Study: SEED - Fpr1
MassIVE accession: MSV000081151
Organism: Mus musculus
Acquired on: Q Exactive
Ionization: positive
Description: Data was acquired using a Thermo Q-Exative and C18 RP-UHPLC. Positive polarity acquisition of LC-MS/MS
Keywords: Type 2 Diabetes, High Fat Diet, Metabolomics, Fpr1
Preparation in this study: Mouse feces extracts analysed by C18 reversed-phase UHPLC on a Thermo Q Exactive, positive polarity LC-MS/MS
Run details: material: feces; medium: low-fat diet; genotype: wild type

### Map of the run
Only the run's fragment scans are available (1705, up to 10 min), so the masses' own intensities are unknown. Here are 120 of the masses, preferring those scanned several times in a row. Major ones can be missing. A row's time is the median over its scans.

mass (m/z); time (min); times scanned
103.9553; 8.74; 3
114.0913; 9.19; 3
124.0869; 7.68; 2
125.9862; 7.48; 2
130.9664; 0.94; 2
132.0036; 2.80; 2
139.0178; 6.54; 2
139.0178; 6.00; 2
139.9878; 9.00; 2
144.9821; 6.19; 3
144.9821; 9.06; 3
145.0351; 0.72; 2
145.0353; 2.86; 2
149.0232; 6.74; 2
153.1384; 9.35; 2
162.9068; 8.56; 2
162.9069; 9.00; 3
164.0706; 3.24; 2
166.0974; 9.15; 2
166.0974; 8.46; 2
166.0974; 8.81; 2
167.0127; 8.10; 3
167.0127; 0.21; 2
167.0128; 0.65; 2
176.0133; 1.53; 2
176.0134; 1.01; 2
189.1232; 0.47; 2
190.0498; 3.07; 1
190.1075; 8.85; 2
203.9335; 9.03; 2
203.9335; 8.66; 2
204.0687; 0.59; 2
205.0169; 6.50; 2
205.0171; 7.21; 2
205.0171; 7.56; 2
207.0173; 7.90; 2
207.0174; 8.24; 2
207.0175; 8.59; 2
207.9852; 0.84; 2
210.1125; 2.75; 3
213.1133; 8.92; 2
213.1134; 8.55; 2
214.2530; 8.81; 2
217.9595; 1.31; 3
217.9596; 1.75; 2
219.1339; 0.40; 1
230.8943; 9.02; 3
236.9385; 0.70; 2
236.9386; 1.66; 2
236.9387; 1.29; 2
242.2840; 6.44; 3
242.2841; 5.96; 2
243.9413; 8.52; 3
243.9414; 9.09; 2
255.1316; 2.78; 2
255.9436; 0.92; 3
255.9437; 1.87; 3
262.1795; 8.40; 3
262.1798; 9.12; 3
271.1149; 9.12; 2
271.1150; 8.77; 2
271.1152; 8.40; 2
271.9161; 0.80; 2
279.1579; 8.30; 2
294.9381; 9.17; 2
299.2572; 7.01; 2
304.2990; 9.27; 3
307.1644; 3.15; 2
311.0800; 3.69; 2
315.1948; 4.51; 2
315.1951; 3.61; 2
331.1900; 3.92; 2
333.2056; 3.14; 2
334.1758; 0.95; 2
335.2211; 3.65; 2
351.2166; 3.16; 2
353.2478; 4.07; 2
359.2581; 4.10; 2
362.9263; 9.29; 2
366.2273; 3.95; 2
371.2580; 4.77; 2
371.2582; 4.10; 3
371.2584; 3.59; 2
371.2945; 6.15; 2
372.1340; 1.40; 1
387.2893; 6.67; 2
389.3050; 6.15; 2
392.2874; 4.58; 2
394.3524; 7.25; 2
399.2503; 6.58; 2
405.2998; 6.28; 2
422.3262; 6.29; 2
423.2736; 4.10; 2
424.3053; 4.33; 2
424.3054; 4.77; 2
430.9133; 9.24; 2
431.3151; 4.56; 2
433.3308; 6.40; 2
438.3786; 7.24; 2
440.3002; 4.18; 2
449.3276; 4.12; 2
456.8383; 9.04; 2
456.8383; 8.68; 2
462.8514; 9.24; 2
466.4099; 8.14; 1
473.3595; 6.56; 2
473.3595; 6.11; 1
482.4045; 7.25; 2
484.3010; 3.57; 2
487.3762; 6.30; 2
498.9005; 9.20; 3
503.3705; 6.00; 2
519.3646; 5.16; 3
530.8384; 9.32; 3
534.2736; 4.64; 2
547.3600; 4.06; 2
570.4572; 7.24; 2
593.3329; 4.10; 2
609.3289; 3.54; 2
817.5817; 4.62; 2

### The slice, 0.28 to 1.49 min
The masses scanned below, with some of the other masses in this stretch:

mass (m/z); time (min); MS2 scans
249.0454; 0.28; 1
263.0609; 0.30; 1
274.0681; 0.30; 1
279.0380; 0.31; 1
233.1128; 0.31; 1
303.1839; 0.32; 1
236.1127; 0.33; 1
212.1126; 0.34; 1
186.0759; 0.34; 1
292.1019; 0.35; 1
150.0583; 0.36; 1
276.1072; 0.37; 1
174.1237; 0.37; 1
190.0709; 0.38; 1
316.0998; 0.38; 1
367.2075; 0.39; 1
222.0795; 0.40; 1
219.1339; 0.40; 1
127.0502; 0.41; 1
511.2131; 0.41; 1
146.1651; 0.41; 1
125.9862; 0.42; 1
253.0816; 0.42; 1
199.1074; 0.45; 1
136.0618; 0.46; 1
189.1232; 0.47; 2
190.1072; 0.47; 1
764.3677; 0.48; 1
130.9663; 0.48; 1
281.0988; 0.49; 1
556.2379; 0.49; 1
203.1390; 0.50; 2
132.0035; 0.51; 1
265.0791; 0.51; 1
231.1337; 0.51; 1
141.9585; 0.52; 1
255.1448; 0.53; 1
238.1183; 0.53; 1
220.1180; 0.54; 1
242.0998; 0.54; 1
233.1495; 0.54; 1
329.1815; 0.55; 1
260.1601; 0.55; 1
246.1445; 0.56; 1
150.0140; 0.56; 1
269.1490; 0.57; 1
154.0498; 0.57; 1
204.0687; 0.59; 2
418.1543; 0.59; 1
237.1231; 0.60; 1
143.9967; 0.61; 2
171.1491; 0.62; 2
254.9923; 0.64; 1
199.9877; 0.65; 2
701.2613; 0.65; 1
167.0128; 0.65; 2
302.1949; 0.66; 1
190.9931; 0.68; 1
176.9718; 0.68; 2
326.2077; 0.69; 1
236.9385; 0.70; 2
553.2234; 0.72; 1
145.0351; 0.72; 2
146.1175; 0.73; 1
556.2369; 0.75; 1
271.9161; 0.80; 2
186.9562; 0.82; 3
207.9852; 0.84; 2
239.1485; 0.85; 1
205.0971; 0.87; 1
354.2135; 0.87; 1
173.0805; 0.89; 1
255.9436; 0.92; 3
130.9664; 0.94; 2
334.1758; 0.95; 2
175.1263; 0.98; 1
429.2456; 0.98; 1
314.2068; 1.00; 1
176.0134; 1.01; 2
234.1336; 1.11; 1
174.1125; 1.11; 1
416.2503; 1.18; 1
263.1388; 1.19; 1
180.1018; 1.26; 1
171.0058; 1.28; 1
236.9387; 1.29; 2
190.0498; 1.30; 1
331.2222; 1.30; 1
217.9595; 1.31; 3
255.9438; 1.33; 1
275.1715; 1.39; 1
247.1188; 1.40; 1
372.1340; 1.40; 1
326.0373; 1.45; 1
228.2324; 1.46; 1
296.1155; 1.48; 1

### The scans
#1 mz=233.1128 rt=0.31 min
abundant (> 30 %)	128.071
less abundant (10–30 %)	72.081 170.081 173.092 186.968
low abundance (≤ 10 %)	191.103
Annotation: [M+H]+ of C9H16N2O5; best candidate, uncertain: N-acetyl-LL-2,6-diaminopimelic acid, CC(=O)NC(CCCC(N)C(=O)O)C(=O)O. Likely class: Carboxylic acids and derivatives.
Possible structures for C9H16N2O5 [M+H]+ (probability): N-acetyl-LL-2,6-diaminopimelic acid, CC(=O)NC(CCCC(N)C(=O)O)C(=O)O (63%); none of these (37%)
Assigned peaks: 191.103 C7H15N2O4+ (loss of C2H2O); 173.092 C7H13N2O3+ (loss of C2H4O2); 170.081 C8H12NO3+ (loss of CH5NO2); 128.071 C6H10NO2+ (loss of C3H7NO3); 72.081 C4H10N+ (loss of C5H7NO5)

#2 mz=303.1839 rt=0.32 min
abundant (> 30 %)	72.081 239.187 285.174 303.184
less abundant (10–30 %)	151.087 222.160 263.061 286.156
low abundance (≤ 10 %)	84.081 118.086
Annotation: Mass differences fit H2O to 285.174. By mass alone: 118.086 C5H12NO2+, 84.081 C5H10N+, 72.081 C4H10N+. Formula candidates: C13H27N4O2S+ 0.13.

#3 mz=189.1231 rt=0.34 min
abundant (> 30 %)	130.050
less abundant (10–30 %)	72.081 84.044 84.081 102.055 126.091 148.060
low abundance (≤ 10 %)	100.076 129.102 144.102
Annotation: Likely formula C8H16N2O3 ([M+H]+, ion C8H17N2O3+).
Assigned peaks: 144.102 C7H14NO2+ (loss of CH3NO); 130.050 C5H8NO3+ (loss of C3H9N); 129.102 C6H13N2O+ (loss of C2H4O2); 126.091 C7H12NO+ (loss of CH5NO2); 102.055 C4H8NO2+ (loss of C4H9NO); 100.076 C5H10NO+ (loss of C3H7NO2); 84.081 C5H10N+ (loss of C3H7NO3); 84.044 C4H6NO+ (loss of C4H11NO2); 72.081 C4H10N+ (loss of C4H7NO3)

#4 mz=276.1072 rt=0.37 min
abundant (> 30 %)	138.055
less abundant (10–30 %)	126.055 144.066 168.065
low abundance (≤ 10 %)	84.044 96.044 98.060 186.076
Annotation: [M+H-H2O]+ of C11H19NO8, probably N-Acetylmuramic Acid, CC(=O)NC1C(O)OC(CO)C(O)C1OC(C)C(=O)O. Likely class: Organooxygen compounds.
Possible structures (probability): N-Acetylmuramic Acid, CC(=O)NC1C(O)OC(CO)C(O)C1OC(C)C(=O)O as [M+H-H2O]+ (77%); CC(O)=NC1C2OCC(O2)C(O)C1OC(C)C(=O)O as [M+H]+ (13%); none of these (10%)
Assigned peaks: 186.076 C8H12NO4+ (loss of C3H6O3); 168.065 C8H10NO3+ (loss of C3H8O4); 144.066 C6H10NO3+ (loss of C5H8O4); 138.055 C7H8NO2+ (loss of C4H10O5); 126.055 C6H8NO2+ (loss of C5H10O5); 98.060 C5H8NO+ (loss of C6H10O6); 96.044 C5H6NO+ (loss of C6H12O6); 84.044 C4H6NO+ (loss of C7H12O6)

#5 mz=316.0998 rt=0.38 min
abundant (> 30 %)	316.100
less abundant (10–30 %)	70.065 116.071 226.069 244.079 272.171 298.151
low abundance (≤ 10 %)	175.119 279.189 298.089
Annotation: [M+Na]+ of C11H19NO8; best candidate, uncertain: N-Acetylmuramic Acid, CC(=O)NC1C(O)OC(CO)C(O)C1OC(C)C(=O)O.
Possible structures for C11H19NO8 [M+Na]+ (probability): N-Acetylmuramic Acid, CC(=O)NC1C(O)OC(CO)C(O)C1OC(C)C(=O)O (78%); none of these (22%)
Assigned peaks: 316.100 C11H19NNaO8+ (precursor); 298.089 C11H17NNaO7+ (loss of H2O); 244.079 C8H15NNaO6+ (loss of C3H4O2); 226.069 C8H13NNaO5+ (loss of C3H6O3); 116.071 C5H10NO2+; 70.065 C4H8N+

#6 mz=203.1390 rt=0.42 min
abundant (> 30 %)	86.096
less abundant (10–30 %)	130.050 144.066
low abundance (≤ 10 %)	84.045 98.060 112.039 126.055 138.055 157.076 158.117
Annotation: Likely formula C9H18N2O3 ([M+H]+, ion C9H19N2O3+). Likely class: Carboxylic acids and derivatives.
Assigned peaks: 158.117 C8H16NO2+ (loss of CH3NO); 144.066 C6H10NO3+ (loss of C3H9N); 130.050 C5H8NO3+ (loss of C4H11N); 126.055 C6H8NO2+; 98.060 C5H8NO+ (loss of C4H11NO2); 86.096 C5H12N+ (loss of C4H7NO3); 84.045 C4H6NO+ (loss of C5H13NO2)

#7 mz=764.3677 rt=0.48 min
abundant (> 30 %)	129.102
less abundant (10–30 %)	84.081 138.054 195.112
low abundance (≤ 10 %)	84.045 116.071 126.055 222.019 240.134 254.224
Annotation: By mass alone: 129.102 C6H13N2O+, 126.055 C6H8NO2+, 116.071 C5H10NO2+, 84.081 C5H10N+, 84.045 C4H6NO+.

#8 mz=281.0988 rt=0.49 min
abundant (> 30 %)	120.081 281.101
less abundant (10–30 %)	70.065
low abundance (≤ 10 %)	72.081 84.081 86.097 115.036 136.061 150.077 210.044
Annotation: By mass alone: 150.077 C6H8N5+, 136.061 C5H6N5+, 120.081 C8H10N+, 84.081 C5H10N+, 72.081 C4H10N+, 70.065 C4H8N+. Formula candidates: C10H13N6O4+ 0.38.

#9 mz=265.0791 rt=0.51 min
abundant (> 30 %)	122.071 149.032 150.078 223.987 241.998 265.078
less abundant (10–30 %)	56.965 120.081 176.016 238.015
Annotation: Ion formula C10H14N2NaO5+; adduct and structure open. A better scan would help confirm this.

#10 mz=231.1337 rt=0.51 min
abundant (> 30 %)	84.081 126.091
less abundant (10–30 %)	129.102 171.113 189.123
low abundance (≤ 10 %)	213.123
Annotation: [M+H]+ of C10H18N2O4, probably N,N'-Diacetyl-lysine, CC(=O)NCCCCC(NC(C)=O)C(=O)O. Likely class: Carboxylic acids and derivatives.
Possible structures for C10H18N2O4 [M+H]+ (probability): N,N'-Diacetyl-lysine, CC(=O)NCCCCC(NC(C)=O)C(=O)O (77%); none of these (23%)
Assigned peaks: 213.123 C10H17N2O3+ (loss of H2O); 189.123 C8H17N2O3+ (loss of C2H2O); 171.113 C8H15N2O2+ (loss of C2H4O2); 129.102 C6H13N2O+ (loss of C4H6O3); 126.091 C7H12NO+ (loss of C3H7NO3); 84.081 C5H10N+ (loss of C5H9NO4)

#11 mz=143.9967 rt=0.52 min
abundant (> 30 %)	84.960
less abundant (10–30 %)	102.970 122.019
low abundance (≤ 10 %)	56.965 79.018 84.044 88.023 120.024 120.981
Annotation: Likely inorganic or metal-containing ion. A better scan would help confirm this.

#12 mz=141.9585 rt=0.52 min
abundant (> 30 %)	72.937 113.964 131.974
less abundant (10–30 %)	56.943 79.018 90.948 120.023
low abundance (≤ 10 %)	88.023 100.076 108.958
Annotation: Likely inorganic or metal-containing ion.

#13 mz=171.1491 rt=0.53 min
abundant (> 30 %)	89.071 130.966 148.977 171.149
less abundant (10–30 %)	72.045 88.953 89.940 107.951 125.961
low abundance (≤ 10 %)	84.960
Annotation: Tentative composition C9H19N2O+. Much of the strong signal is not assigned to this ion.

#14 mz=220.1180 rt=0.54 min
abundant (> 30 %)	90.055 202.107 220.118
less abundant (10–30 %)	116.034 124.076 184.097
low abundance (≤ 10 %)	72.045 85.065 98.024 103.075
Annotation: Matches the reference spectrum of pantothenic acid. Formula C9H17NO5, ion [M+H]+, structure CC(C)(CO)C(O)C(=O)NCCC(=O)O.
Assigned peaks: 220.118 C9H18NO5+ (precursor); 202.107 C9H16NO4+ (loss of H2O); 184.097 C9H14NO3+ (loss of 2 H2O); 124.076 C7H10NO+; 116.034 C4H6NO3+ (loss of C5H12O2); 103.075 C5H11O2+ (loss of C4H7NO3); 98.024 C4H4NO2+; 90.055 C3H8NO2+ (loss of C6H10O3); 85.065 C5H9O+ (loss of C4H9NO4); 72.045 C3H6NO+ (loss of C6H12O4)

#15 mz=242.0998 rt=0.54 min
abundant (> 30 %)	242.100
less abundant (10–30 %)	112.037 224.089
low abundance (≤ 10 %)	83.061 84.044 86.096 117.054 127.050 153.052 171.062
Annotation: Appears at about the same time as scan 14, and together they fit one molecule, C9H17NO5, as [M+H]+ there and [M+Na]+ here. [M+Na]+ of C9H17NO5, probably pantothenic acid, CC(C)(CO)C(O)C(=O)NCCC(=O)O.
Possible structures for C9H17NO5 [M+Na]+ (probability): pantothenic acid, CC(C)(CO)C(O)C(=O)NCCC(=O)O (80%); none of these (20%)
Assigned peaks: 242.100 C9H17NNaO5+ (precursor); 224.089 C9H15NNaO4+ (loss of H2O); 171.062 C6H12NaO4+ (loss of C3H5NO); 153.052 C6H10NaO3+ (loss of C3H7NO2); 117.054 C5H9O3+ (loss of C4H8NNaO2); 112.037 C3H7NNaO2+ (loss of C6H10O3); 86.096 C5H12N+ (loss of C4H5NaO5); 84.044 C4H6NO+ (loss of C5H11NaO4)

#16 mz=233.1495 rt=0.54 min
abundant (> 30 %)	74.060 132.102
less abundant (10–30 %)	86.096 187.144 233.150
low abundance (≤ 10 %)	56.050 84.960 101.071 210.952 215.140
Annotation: Likely formula C10H20N2O4 ([M+H]+, ion C10H21N2O4+). Likely class: Carboxylic acids and derivatives.
Assigned peaks: 233.150 C10H21N2O4+ (precursor); 215.140 C10H19N2O3+ (loss of H2O); 187.144 C9H19N2O2+ (loss of CH2O2); 132.102 C6H14NO2+ (loss of C4H7NO2); 101.071 C4H9N2O+ (loss of C6H12O3); 86.096 C5H12N+ (loss of C5H9NO4); 74.060 C3H8NO+ (loss of C7H13NO3); 56.050 C3H6N+ (loss of C7H15NO4)

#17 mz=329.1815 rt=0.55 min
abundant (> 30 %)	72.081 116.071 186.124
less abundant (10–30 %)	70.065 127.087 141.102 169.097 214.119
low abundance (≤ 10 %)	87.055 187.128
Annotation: [M+H]+ of C14H24N4O5; a weak lead is Asn-Val-Pro, CC(C)C(NC(=O)C(N)CC(N)=O)C(=O)N1CCCC1C(=O)O or something close to it. Likely class: Carboxylic acids and derivatives.
Assigned peaks: 214.119 C9H16N3O3+ (loss of C5H9NO2); 186.124 C8H16N3O2+ (loss of C6H9NO3); 169.097 C8H13N2O2+ (loss of C6H12N2O3); 141.102 C7H13N2O+ (loss of C7H12N2O4); 127.087 C6H11N2O+; 116.071 C5H10NO2+; 87.055 C3H7N2O+; 72.081 C4H10N+; 70.065 C4H8N+

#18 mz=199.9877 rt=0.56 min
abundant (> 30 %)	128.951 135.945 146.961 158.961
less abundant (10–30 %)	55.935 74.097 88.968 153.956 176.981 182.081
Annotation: Likely inorganic or metal-containing ion.

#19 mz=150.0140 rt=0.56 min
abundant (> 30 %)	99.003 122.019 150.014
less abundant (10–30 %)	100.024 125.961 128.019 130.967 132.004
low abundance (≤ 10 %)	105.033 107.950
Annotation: Mass differences fit H2O to 132.004, CO to 122.019.

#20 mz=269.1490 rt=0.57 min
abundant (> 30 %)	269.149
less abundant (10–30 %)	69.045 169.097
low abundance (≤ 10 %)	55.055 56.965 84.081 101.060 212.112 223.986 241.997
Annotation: Tentative composition C13H21N2O4+. A better scan would help confirm this.
Assigned peaks: 269.149 C13H21N2O4+ (precursor); 169.097 C8H13N2O2+ (loss of C5H8O2); 101.060 C5H9O2+ (loss of C8H12N2O2); 84.081 C5H10N+ (loss of C8H11NO4); 69.045 C3H5N2+; 55.055 C4H7+

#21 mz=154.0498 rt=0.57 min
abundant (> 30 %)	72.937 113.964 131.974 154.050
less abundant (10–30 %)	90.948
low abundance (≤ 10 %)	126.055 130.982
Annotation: Likely inorganic or metal-containing ion.

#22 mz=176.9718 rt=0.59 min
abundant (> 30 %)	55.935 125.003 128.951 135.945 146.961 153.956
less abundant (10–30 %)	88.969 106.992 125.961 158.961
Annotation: Likely inorganic or metal-containing ion.

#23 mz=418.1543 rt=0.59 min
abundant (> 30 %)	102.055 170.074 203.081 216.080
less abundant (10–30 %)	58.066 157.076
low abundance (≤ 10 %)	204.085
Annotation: Formula candidates: C19H24N5O4S+ 0.59. If right, neutral C19H23N5O4S, [M+H]+. If C19H24N5O4S+: fragments: 203.081 C11H11N2O2+, 170.074 C7H12N3S+, 157.076 C10H9N2+, 102.055 C4H8NO2+, 58.066 C3H8N+.

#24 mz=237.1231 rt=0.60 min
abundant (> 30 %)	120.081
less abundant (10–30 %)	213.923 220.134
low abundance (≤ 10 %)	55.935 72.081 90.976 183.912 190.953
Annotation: Likely formula C12H16N2O3 ([M+H]+, ion C12H17N2O3+). A better scan would help confirm this.
Assigned peaks: 120.081 C8H10N+ (loss of C4H7NO3); 72.081 C4H10N+ (loss of C8H7NO3)

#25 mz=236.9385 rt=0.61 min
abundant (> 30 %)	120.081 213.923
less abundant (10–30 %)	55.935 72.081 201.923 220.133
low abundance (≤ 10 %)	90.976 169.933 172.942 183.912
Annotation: Likely inorganic or metal-containing ion.

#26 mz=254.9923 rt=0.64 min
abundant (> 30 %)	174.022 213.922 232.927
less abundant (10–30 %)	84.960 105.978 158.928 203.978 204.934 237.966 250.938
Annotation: Likely inorganic or metal-containing ion.

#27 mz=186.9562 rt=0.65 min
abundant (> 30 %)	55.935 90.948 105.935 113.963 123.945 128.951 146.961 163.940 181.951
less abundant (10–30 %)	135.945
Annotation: Likely inorganic or metal-containing ion.

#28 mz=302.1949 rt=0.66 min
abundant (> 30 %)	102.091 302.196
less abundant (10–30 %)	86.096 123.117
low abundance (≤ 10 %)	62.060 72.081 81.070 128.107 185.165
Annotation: [M+H]+ of C15H27NO5; best candidate, uncertain: CC1(C)CC(OC(=O)CCC(=O)O)CC(C)(C)N1CCO.
Possible structures for C15H27NO5 [M+H]+ (probability): CC1(C)CC(OC(=O)CCC(=O)O)CC(C)(C)N1CCO (63%); CC1(C)CC(O)CC(C)(C)N1CCOC(=O)CCC(=O)O (5%); CCON1C(C)(C)CC(OC(=O)CCC(=O)O)CC1(C)C (4%); CC(O)N1C(C)(C)CC(OC(=O)CCC(=O)O)CC1(C)C (3%); none of these (25%)
Assigned peaks: 302.196 C15H28NO5+ (precursor); 128.107 C7H14NO+ (loss of C8H14O4); 123.117 C9H15+ (loss of C6H13NO5); 102.091 C5H12NO+; 86.096 C5H12N+; 81.070 C6H9+; 72.081 C4H10N+; 62.060 C2H8NO+

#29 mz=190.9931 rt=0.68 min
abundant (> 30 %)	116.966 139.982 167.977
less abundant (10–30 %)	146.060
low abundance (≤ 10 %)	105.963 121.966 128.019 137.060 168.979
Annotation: Likely inorganic or metal-containing ion.

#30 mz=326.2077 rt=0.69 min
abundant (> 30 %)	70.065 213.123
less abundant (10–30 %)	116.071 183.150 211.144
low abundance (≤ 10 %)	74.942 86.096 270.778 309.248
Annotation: [M+H]+ of C16H27N3O4; a weak lead is Ile-Pro-Pro, CCC(C)C(N)C(=O)N1CCCC1C(=O)N1CCCC1C(=O)O or something close to it. Likely class: Polypeptides.
Assigned peaks: 213.123 C10H17N2O3+ (loss of C6H11NO); 211.144 C11H19N2O2+ (loss of C5H9NO2); 183.150 C10H19N2O+ (loss of C6H9NO3); 116.071 C5H10NO2+; 86.096 C5H12N+; 70.065 C4H8N+

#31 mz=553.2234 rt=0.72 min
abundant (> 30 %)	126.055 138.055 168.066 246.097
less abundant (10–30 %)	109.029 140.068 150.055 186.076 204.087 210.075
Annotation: Likely formula C22H36N2O14 ([M+H]+, ion C22H37N2O14+). Likely class: Organooxygen compounds.
Assigned peaks: 246.097 C10H16NO6+; 210.075 C10H12NO4+; 204.087 C8H14NO5+; 186.076 C8H12NO4+; 168.066 C8H10NO3+; 150.055 C8H8NO2+; 138.055 C7H8NO2+; 126.055 C6H8NO2+; 109.029 C6H5O2+

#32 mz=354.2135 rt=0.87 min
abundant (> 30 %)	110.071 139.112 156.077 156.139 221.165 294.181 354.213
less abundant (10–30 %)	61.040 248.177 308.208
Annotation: Tentative composition C16H28N5O4+.
Assigned peaks: 354.213 C16H28N5O4+ (precursor); 308.208 C15H26N5O2+ (loss of CH2O2); 294.181 C15H24N3O3+ (loss of CH4N2O); 248.177 C14H22N3O+ (loss of C2H6N2O3); 221.165 C13H21N2O+ (loss of C3H7N3O3); 156.139 C9H18NO+ (loss of C7H10N4O3); 156.077 C6H10N3O2+ (loss of C10H18N2O2); 139.112 C9H15O+; 110.071 C5H8N3+

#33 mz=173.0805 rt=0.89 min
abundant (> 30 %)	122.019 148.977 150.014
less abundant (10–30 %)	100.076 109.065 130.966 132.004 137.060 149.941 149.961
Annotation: Mass differences fit 2 H2O to 137.060, CH2O2 + H2O to 109.065. By mass alone: 109.065 C7H9O+, 100.076 C5H10NO+.

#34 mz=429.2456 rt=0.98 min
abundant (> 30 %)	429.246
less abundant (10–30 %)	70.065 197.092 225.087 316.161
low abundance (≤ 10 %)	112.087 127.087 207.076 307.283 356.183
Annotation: Tentative composition C18H33N6O6+.
Assigned peaks: 429.246 C18H33N6O6+ (precursor); 356.183 C16H26N3O6+ (loss of C2H7N3); 316.161 C12H22N5O5+ (loss of C6H11NO); 225.087 C10H13N2O4+; 207.076 C10H11N2O3+; 197.092 C9H13N2O3+; 127.087 C6H11N2O+; 112.087 C5H10N3+; 70.065 C4H8N+

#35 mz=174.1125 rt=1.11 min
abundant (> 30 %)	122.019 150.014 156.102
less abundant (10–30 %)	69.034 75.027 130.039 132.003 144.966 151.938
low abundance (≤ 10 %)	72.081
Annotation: Likely formula C8H15NO3 ([M+H]+, ion C8H16NO3+). Much of the strong signal is not assigned to this ion.

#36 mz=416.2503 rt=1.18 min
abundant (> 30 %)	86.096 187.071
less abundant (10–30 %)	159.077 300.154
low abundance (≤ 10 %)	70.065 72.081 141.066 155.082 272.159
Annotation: Tentative composition C18H34N5O6+.
Assigned peaks: 300.154 C13H22N3O5+ (loss of C5H12N2O); 187.071 C7H11N2O4+; 159.077 C6H11N2O3+; 155.082 C7H11N2O2+; 141.066 C6H9N2O2+; 86.096 C5H12N+; 72.081 C4H10N+; 70.065 C4H8N+

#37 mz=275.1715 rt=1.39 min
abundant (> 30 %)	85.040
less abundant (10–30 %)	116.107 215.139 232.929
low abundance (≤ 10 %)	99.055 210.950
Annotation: Formula candidates: C11H23N4O4+ 0.59. If right, neutral C11H22N4O4, [M+H]+. If C11H23N4O4+: assigned ions: 215.139 C10H19N2O3+, 116.107 C6H14NO+, 99.055 C4H7N2O+, 85.040 C3H5N2O+.

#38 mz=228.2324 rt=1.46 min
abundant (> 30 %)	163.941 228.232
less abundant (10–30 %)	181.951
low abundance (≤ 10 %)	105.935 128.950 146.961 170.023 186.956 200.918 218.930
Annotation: Likely inorganic or metal-containing ion.

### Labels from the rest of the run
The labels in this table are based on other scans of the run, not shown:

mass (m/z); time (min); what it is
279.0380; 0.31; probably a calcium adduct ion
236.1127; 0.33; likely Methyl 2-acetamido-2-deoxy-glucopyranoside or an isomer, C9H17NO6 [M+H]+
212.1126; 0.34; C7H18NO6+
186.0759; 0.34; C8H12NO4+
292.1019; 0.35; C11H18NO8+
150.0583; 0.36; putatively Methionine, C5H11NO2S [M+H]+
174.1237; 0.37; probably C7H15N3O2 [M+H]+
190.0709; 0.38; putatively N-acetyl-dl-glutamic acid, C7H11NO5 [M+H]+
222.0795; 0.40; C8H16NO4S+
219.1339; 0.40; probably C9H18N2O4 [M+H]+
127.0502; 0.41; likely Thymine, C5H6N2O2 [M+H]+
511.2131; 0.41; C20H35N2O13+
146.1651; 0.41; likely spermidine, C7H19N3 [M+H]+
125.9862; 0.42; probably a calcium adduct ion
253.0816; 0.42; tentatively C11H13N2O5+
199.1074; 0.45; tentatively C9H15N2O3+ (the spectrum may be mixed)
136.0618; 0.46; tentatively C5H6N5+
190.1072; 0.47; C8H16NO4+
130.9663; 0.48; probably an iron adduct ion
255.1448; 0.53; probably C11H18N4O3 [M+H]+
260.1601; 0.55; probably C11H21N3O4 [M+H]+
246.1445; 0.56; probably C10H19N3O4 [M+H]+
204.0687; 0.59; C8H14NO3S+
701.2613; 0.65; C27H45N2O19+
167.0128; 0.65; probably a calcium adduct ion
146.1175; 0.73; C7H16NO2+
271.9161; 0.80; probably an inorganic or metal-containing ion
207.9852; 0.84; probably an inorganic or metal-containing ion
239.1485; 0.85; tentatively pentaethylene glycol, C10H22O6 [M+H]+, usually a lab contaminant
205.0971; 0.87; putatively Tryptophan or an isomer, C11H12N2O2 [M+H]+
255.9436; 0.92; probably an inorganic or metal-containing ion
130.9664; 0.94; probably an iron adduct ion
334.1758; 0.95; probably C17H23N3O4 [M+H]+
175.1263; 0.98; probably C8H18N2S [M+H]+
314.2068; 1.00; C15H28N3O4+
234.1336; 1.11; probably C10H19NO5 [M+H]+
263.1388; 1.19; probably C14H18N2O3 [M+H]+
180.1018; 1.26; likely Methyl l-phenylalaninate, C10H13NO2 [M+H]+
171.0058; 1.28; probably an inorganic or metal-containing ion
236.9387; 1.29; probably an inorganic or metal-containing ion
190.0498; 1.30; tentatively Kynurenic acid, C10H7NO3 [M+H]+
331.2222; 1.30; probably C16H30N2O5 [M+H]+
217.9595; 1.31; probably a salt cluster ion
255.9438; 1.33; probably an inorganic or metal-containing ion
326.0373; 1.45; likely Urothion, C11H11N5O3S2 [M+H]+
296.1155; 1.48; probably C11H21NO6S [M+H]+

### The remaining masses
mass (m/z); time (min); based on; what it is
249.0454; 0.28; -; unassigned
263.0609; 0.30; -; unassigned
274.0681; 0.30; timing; probably [M+K]+ of the molecule that gives 236.1127 (likely Methyl 2-acetamido-2-deoxy-glucopyranoside or an isomer)
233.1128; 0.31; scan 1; tentatively N-acetyl-LL-2,6-diaminopimelic acid, C9H16N2O5 [M+H]+
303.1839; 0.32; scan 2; unassigned
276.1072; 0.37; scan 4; likely N-Acetylmuramic Acid, C11H19NO8 [M+H-H2O]+
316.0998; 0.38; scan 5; tentatively N-Acetylmuramic Acid, C11H19NO8 [M+Na]+
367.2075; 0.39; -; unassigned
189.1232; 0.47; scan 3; probably C8H16N2O3 [M+H]+
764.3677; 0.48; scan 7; unassigned
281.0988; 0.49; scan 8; unassigned
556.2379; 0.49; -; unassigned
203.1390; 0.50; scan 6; probably C9H18N2O3 [M+H]+
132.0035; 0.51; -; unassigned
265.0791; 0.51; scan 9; probably C10H14N2NaO5+
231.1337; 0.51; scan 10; likely N,N'-Diacetyl-lysine, C10H18N2O4 [M+H]+
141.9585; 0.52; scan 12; probably an inorganic or metal-containing ion
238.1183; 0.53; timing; probably [M+H-NH3]+ of the molecule that gives 255.1448 (C11H18N4O3)
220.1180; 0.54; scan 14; putatively pantothenic acid, C9H17NO5 [M+H]+
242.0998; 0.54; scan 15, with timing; probably [M+Na]+ of the molecule that gives 220.1180 (putatively pantothenic acid)
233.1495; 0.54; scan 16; probably C10H20N2O4 [M+H]+
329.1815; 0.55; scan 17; tentatively Asn-Val-Pro or an isomer, C14H24N4O5 [M+H]+
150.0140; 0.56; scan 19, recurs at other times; unassigned (perhaps background, or a peak's tail)
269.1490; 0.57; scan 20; tentatively C13H21N2O4+
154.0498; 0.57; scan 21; probably an inorganic or metal-containing ion
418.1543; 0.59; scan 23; unassigned
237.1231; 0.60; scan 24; probably C12H16N2O3 [M+H]+
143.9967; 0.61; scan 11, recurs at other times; probably an inorganic or metal-containing ion (perhaps background, or a peak's tail)
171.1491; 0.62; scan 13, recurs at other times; tentatively C9H19N2O+ (the spectrum may be mixed) (perhaps background, or a peak's tail)
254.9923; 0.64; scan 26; probably an inorganic or metal-containing ion
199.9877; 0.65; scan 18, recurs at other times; probably an inorganic or metal-containing ion (perhaps background, or a peak's tail)
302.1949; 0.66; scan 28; tentatively CC1(C)CC(OC(=O)CCC(=O)O)CC(C)(C)N1CCO, C15H27NO5 [M+H]+, usually a lab contaminant
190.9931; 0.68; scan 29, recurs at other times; probably an inorganic or metal-containing ion (perhaps background, or a peak's tail)
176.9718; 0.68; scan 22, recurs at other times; probably an inorganic or metal-containing ion (perhaps background, or a peak's tail)
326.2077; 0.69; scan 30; tentatively Ile-Pro-Pro or an isomer, C16H27N3O4 [M+H]+
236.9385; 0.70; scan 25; probably an inorganic or metal-containing ion
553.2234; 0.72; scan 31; probably C22H36N2O14 [M+H]+
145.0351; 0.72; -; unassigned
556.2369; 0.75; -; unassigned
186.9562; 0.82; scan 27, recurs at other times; probably an inorganic or metal-containing ion (perhaps background, or a peak's tail)
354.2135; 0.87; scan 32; tentatively C16H28N5O4+
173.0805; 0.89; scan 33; unassigned
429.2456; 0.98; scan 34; tentatively C18H33N6O6+
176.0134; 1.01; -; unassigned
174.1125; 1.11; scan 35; probably C8H15NO3 [M+H]+ (the spectrum may be mixed)
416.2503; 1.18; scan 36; tentatively C18H34N5O6+
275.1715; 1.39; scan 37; unassigned
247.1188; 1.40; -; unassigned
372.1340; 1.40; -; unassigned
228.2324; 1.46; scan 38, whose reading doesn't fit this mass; unassigned

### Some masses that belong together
- At 0.33 min, 2 masses probably come from one molecule, likely Methyl 2-acetamido-2-deoxy-glucopyranoside or an isomer (C9H17NO6): 236.1127 [M+H]+ and 274.0681 [M+K]+.
- At 0.53 min, 2 masses probably come from one molecule, C11H18N4O3: 255.1448 [M+H]+ and 238.1183 [M+H-NH3]+.
- At 0.54 min, 2 masses probably come from one molecule, putatively pantothenic acid (C9H17NO5): 220.1180 [M+H]+ and 242.0998 [M+Na]+.